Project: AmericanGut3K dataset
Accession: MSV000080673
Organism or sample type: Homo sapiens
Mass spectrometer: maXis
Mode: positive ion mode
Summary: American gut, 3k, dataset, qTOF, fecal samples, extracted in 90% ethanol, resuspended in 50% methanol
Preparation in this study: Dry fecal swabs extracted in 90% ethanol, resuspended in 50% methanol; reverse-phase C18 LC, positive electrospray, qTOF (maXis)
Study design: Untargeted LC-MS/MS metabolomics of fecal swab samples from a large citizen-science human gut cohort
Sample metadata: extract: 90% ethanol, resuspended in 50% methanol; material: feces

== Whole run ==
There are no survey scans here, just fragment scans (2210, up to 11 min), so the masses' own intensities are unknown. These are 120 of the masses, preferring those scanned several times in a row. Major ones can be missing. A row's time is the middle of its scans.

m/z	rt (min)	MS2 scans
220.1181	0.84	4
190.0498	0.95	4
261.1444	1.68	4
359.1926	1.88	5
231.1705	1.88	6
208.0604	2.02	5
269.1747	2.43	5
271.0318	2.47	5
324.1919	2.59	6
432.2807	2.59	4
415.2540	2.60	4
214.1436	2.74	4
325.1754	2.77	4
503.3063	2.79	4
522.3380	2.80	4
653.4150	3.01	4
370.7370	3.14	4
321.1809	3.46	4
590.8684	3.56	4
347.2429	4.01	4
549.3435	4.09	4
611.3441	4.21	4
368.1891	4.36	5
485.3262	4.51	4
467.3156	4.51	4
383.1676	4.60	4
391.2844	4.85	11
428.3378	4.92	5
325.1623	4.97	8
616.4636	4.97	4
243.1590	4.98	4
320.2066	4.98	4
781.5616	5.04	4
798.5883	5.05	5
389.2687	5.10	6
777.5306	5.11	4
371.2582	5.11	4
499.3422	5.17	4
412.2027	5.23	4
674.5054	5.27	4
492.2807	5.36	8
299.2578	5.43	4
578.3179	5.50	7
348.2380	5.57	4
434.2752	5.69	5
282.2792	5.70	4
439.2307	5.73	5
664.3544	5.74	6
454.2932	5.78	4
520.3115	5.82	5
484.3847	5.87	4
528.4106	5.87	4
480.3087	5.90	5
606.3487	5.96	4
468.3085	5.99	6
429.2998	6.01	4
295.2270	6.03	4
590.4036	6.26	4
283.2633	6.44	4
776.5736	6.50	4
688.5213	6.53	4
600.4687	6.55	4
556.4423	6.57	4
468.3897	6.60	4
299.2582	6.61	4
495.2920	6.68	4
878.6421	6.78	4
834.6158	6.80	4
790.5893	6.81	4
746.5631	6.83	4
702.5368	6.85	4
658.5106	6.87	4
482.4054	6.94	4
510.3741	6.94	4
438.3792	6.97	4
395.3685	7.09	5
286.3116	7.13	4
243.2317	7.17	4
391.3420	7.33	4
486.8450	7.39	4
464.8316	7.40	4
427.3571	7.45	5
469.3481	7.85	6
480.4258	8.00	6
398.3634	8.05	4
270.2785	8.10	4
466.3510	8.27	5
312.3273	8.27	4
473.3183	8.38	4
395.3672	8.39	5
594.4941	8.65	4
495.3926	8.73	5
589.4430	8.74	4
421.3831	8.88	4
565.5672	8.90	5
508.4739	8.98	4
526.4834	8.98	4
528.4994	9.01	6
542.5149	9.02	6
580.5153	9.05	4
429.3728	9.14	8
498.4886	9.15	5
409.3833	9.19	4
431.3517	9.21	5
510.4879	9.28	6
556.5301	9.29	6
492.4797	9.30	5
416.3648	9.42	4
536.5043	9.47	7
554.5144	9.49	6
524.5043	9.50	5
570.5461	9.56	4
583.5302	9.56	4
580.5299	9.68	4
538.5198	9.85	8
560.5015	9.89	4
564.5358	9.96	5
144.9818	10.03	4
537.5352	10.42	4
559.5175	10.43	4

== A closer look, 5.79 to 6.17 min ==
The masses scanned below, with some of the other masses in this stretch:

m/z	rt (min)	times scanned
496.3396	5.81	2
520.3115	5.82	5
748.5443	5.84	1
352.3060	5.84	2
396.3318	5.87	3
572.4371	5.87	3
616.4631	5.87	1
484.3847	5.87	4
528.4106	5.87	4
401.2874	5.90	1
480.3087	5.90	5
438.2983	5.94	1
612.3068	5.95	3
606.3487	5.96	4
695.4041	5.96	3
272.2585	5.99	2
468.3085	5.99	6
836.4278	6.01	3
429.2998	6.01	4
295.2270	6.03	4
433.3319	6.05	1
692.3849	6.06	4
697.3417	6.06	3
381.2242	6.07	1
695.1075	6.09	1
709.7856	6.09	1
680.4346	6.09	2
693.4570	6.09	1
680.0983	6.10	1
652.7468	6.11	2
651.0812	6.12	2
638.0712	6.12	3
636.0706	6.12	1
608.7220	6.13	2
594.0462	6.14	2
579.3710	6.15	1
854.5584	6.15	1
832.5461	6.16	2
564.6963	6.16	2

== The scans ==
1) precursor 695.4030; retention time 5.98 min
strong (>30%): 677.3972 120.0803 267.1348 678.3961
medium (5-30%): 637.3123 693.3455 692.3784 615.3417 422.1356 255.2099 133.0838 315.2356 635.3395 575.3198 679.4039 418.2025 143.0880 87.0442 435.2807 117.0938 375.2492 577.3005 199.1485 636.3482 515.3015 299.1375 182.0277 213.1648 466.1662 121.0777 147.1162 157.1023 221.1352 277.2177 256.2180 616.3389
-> Small ions: 147.1162 C11H15+, 120.0803 C8H10N+, 87.0442 C4H7O2+. Often a marker: 120.0803 (phenylalanine immonium); isomers are possible.

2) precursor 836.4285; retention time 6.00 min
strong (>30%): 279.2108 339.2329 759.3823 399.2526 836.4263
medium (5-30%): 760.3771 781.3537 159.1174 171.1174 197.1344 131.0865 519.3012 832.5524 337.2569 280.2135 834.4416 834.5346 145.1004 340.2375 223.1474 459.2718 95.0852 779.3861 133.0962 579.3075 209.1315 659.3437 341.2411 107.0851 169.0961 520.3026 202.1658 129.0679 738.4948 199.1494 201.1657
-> Ion formula probably C39H66NO18+. This ion alone may not settle the call.

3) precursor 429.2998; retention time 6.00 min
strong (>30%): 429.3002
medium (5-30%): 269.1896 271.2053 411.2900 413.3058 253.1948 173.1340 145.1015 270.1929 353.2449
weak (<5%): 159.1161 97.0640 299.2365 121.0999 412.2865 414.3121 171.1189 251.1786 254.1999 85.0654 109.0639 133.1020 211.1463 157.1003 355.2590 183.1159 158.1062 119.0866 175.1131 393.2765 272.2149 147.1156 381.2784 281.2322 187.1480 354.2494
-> C27H41O4+; most likely C27H40O4 as [M+H]+. No structure assigned. (p = 0.77).
Annotated peaks: 85.0654 C5H9O+; 97.0640 C6H9O+; 109.0639 C7H9O+; 121.0999 C9H13+; 145.1015 C11H13+; 147.1156 C11H15+; 157.1003 C12H13+; 159.1161 C12H15+; 183.1159 C14H15+; 187.1480 C14H19+; 251.1786 C19H23+ (C8H18O4 lost); 253.1948 C19H25+ (C8H16O4 lost); 269.1896 C19H25O+ (C8H16O3 lost); 271.2053 C19H27O+ (C8H14O3 lost); 299.2365 C21H31O+ (C6H10O3 lost); 381.2784 C26H37O2+ (CH4O2 lost); 429.3002 C27H41O4+ (precursor)

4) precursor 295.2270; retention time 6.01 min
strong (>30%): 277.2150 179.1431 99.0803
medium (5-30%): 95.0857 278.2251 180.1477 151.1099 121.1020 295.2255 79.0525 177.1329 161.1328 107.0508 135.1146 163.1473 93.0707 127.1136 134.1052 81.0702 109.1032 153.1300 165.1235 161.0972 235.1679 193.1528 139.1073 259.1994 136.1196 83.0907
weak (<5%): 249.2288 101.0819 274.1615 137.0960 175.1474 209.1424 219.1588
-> Likely the lipid FA 18:3;O (C18H30O3, [M+H]+). A better scan would help confirm this. (p = 0.73).
Annotated peaks: 81.0702 C6H9+; 95.0857 C7H11+; 99.0803 C6H11O+ (C12H20O2 lost); 137.0960 C9H13O+ (C9H18O2 lost); 161.1328 C12H17+ (C6H14O3 lost); 163.1473 C12H19+ (C6H12O3 lost); 175.1474 C13H19+ (C5H12O3 lost); 179.1431 C12H19O+ (C6H12O2 lost); 235.1679 C15H23O2+ (C3H8O lost); 277.2150 C18H29O2+ (H2O lost); 295.2255 C18H31O3+ (precursor)

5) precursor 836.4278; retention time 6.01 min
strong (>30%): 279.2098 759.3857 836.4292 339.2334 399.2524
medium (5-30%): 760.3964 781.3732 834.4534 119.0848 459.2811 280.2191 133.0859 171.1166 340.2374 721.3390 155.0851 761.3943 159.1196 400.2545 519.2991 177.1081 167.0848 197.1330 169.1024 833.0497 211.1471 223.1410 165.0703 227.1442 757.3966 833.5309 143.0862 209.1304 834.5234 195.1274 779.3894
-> Ion formula probably C39H66NO18+. This ion alone may not settle the call. (p = 0.67).
Annotated peaks: 119.0848 C9H11+; 133.0859 C6H13O3+; 155.0851 C12H11+; 165.0703 C13H9+; 167.0848 C13H11+; 171.1166 C13H15+; 197.1330 C15H17+; 211.1471 C16H19+; 279.2098 C21H27+; 399.2524 C25H35O4+; 459.2811 C23H41NO8+•; 519.2991 C22H47O13+; 721.3390 C37H53O14+; 757.3966 C38H61O15+ (CH5NO3 lost); 759.3857 C33H61NO18+•; 760.3964 C33H62NO18+ (C6H4 lost); 761.3943 C37H61O16+ (C2H5NO2 lost); 781.3732 C35H59NO18+•; 836.4292 C39H66NO18+ (precursor)

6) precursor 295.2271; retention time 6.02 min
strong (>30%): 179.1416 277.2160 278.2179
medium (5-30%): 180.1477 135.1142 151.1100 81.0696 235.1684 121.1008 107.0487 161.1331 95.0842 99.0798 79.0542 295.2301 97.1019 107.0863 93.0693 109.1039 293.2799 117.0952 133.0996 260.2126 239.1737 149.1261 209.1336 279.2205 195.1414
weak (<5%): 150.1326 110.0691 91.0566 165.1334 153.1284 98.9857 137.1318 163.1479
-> Composition C18H31O3+; not identified further. A better scan would help confirm this. (p = 0.98).
Annotated peaks: 79.0542 C6H7+; 81.0696 C6H9+; 93.0693 C7H9+; 99.0798 C6H11O+ (C12H20O2 lost); 107.0487 C7H7O+ (C11H24O2 lost); 121.1008 C9H13+ (C9H18O3 lost); 137.1318 C10H17+ (C8H14O3 lost); 163.1479 C12H19+ (C6H12O3 lost); 179.1416 C12H19O+ (C6H12O2 lost); 235.1684 C15H23O2+ (C3H8O lost); 277.2160 C18H29O2+ (H2O lost)

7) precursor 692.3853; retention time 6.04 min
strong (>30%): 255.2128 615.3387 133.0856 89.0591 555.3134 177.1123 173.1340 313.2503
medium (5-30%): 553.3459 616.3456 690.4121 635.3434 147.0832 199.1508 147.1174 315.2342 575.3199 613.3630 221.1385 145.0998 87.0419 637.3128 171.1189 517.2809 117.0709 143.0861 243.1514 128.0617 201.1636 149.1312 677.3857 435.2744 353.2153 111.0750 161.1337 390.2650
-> Ion formula probably C33H58NO14+.

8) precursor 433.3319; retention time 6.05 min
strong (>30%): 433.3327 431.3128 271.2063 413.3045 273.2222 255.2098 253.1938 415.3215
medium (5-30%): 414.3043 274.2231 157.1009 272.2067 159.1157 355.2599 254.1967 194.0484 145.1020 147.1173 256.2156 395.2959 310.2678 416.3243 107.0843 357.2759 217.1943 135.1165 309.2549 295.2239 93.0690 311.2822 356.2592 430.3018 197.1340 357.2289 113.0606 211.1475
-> Composition C27H45O4+; not identified further. A better scan would help confirm this.

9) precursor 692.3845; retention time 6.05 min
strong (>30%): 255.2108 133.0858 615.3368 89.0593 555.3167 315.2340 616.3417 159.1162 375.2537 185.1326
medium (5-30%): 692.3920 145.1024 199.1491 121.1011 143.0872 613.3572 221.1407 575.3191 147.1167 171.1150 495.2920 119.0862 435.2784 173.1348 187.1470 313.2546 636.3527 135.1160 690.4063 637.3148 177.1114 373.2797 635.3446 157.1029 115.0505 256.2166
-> Ion formula probably C33H58NO14+. A better scan would help confirm this. (p = 0.78).
Annotated peaks: 89.0593 C4H9O2+; 119.0862 C9H11+; 121.1011 C9H13+; 133.0858 C6H13O3+; 135.1160 C10H15+; 147.1167 C11H15+; 159.1162 C12H15+; 177.1114 C8H17O4+; 185.1326 C14H17+; 187.1470 C14H19+; 221.1407 C13H19NO2+•; 255.2108 C19H27+; 375.2537 C26H33NO+•; 555.3167 C29H47O10+ (C4H11NO4 lost); 575.3191 C32H47O9+; 613.3572 C32H53O11+ (CH5NO3 lost); 615.3368 C31H51O12+ (C2H7NO2 lost)

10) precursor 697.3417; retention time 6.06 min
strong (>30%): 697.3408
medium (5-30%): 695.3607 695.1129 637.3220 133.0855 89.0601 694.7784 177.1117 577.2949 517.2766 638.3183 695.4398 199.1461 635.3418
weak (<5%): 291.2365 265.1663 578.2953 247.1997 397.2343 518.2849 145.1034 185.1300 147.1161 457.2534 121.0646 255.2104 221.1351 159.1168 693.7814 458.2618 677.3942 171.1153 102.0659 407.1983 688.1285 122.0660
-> Ion formula probably C33H54NaO14+. A better scan would help confirm this.

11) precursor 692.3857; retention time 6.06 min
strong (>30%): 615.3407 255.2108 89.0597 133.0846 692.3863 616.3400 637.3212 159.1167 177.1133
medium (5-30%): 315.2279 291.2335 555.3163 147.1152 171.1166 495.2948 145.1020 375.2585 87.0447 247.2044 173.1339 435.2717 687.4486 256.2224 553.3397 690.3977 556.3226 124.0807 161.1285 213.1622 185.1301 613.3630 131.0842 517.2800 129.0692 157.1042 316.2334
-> Ion formula probably C33H58NO14+. A better scan would help confirm this.

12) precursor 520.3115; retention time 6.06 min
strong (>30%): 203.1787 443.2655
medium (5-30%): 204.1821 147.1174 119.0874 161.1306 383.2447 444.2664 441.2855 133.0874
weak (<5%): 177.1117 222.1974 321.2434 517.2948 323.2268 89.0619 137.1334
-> Composition C25H46NO10+; not identified further. A better scan would help confirm this. (p = 0.92).
Annotated peaks: 147.1174 C11H15+; 177.1117 C8H17O4+; 203.1787 C15H23+

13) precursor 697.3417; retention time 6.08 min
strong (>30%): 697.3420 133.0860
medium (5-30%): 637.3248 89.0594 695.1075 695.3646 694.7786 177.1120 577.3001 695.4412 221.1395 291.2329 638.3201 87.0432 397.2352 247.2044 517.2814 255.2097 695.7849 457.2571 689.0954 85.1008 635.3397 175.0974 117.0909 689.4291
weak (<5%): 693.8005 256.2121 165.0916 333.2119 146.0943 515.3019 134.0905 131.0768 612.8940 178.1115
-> Ion formula probably C33H54NaO14+. A better scan would help confirm this.

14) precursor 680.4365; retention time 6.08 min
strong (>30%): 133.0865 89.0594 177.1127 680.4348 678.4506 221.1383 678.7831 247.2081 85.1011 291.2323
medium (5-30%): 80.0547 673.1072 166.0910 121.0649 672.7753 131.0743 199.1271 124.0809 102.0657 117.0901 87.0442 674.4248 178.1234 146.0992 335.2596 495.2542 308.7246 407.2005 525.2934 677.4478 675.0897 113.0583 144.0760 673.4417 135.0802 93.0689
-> Small ions: 144.0760 C5H10N3O2+, 135.0802 C9H11O+, 121.0649 C8H9O+, 102.0657 C3H8N3O+, 89.0594 C4H9O2+, 87.0442 C4H7O2+, 85.1011 C6H13+. Often a marker: 89.0594 (polyethylene glycol unit); isomers are possible.

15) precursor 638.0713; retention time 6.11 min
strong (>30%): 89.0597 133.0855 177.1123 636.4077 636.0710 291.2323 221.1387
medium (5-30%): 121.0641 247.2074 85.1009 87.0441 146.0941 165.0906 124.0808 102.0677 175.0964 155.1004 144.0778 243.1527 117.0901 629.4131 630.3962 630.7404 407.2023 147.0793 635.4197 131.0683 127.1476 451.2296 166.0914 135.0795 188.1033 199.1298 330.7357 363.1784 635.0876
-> Small ions: 165.0906 C10H13O2+, 133.0855 C6H13O3+, 127.1476 C9H19+, 121.0641 C8H9O+, 89.0597 C4H9O2+, 87.0441 C4H7O2+, 85.1009 C6H13+. Often a marker: 133.0855 (polyethylene glycol unit), 89.0597 (polyethylene glycol unit); isomers are possible.

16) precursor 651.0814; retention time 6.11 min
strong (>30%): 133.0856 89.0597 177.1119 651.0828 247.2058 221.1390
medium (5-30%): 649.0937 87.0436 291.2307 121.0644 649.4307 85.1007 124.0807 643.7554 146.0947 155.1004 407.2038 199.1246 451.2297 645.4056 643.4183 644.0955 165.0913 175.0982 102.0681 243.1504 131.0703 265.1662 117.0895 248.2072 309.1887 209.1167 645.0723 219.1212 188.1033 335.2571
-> Small ions: 133.0856 C6H13O3+, 131.0703 C6H11O3+, 121.0644 C8H9O+, 89.0597 C4H9O2+, 87.0436 C4H7O2+, 85.1007 C6H13+. Often a marker: 133.0856 (polyethylene glycol unit), 89.0597 (polyethylene glycol unit); isomers are possible.

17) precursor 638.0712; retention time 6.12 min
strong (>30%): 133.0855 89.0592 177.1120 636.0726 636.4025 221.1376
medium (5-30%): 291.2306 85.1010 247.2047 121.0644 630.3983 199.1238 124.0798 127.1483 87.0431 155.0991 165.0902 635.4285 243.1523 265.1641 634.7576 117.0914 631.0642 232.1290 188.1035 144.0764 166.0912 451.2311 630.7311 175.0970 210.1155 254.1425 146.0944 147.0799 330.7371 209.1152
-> Small ions: 144.0764 C5H10N3O2+, 133.0855 C6H13O3+, 127.1483 C9H19+, 121.0644 C8H9O+, 89.0592 C4H9O2+, 85.1010 C6H13+. Often a marker: 133.0855 (polyethylene glycol unit), 89.0592 (polyethylene glycol unit); isomers are possible.

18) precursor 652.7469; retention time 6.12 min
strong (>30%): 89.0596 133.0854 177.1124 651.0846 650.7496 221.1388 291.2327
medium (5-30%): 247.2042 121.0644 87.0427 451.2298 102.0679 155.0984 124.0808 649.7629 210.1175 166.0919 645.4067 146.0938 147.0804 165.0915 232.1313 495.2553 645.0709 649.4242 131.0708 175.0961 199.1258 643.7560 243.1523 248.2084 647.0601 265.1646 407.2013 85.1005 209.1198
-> Small ions: 133.0854 C6H13O3+, 121.0644 C8H9O+, 89.0596 C4H9O2+, 85.1005 C6H13+. Often a marker: 133.0854 (polyethylene glycol unit), 89.0596 (polyethylene glycol unit); isomers are possible.

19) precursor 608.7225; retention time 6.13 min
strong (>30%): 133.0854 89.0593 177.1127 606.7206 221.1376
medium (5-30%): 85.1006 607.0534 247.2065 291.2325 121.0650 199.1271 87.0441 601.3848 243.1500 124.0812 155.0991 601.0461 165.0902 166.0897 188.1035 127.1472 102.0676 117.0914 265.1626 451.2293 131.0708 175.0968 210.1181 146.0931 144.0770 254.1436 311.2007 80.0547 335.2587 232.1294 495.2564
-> Small ions: 133.0854 C6H13O3+, 121.0650 C8H9O+, 89.0593 C4H9O2+, 87.0441 C4H7O2+, 85.1006 C6H13+. Often a marker: 133.0854 (polyethylene glycol unit), 89.0593 (polyethylene glycol unit); isomers are possible.

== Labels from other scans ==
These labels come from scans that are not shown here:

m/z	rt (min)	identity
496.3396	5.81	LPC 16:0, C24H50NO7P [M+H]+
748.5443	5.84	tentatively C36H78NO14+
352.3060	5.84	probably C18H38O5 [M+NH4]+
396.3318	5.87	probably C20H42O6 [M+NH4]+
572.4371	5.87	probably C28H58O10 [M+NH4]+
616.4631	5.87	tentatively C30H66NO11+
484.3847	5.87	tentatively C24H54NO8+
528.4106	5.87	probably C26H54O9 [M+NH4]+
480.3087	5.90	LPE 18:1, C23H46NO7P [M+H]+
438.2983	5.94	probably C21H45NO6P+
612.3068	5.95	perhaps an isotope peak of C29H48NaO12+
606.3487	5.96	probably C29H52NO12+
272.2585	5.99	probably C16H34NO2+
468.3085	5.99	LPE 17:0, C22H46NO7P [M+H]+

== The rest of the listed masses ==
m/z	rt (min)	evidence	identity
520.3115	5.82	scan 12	probably C25H46NO10+
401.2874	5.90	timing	probably [M+Na]+ of the molecule that gives 396.3318 (C20H42O6)
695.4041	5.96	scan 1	unlabelled
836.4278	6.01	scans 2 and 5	tentatively C39H66NO18+
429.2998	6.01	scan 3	probably C27H40O4 [M+H]+
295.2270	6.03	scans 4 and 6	likely FA 18:3;O, C18H30O3 [M+H]+
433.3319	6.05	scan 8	probably C27H45O4+
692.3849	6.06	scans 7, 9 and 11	tentatively C33H58NO14+
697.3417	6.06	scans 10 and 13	tentatively C33H54NaO14+
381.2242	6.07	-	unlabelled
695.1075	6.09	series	probably an ethoxylated polymer, one of a series with steps of C2H4O
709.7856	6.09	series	probably an ethoxylated polymer, one of a series with steps of C2H4O
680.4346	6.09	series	probably an ethoxylated polymer, one of a series with steps of C2H4O
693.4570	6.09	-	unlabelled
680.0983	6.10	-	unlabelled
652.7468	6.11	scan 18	unlabelled
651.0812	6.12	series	probably an ethoxylated polymer, one of a series with steps of C2H4O
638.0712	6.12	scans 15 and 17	unlabelled
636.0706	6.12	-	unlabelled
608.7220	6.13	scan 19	unlabelled
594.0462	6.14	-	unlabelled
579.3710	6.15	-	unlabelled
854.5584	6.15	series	probably an ethoxylated polymer, one of a series with steps of C2H4O
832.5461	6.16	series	probably an ethoxylated polymer, one of a series with steps of C2H4O
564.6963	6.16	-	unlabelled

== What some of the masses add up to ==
- At 5.87 min, 2 masses probably come from one molecule, C20H42O6: 396.3318 [M+NH4]+ and 401.2874 [M+Na]+.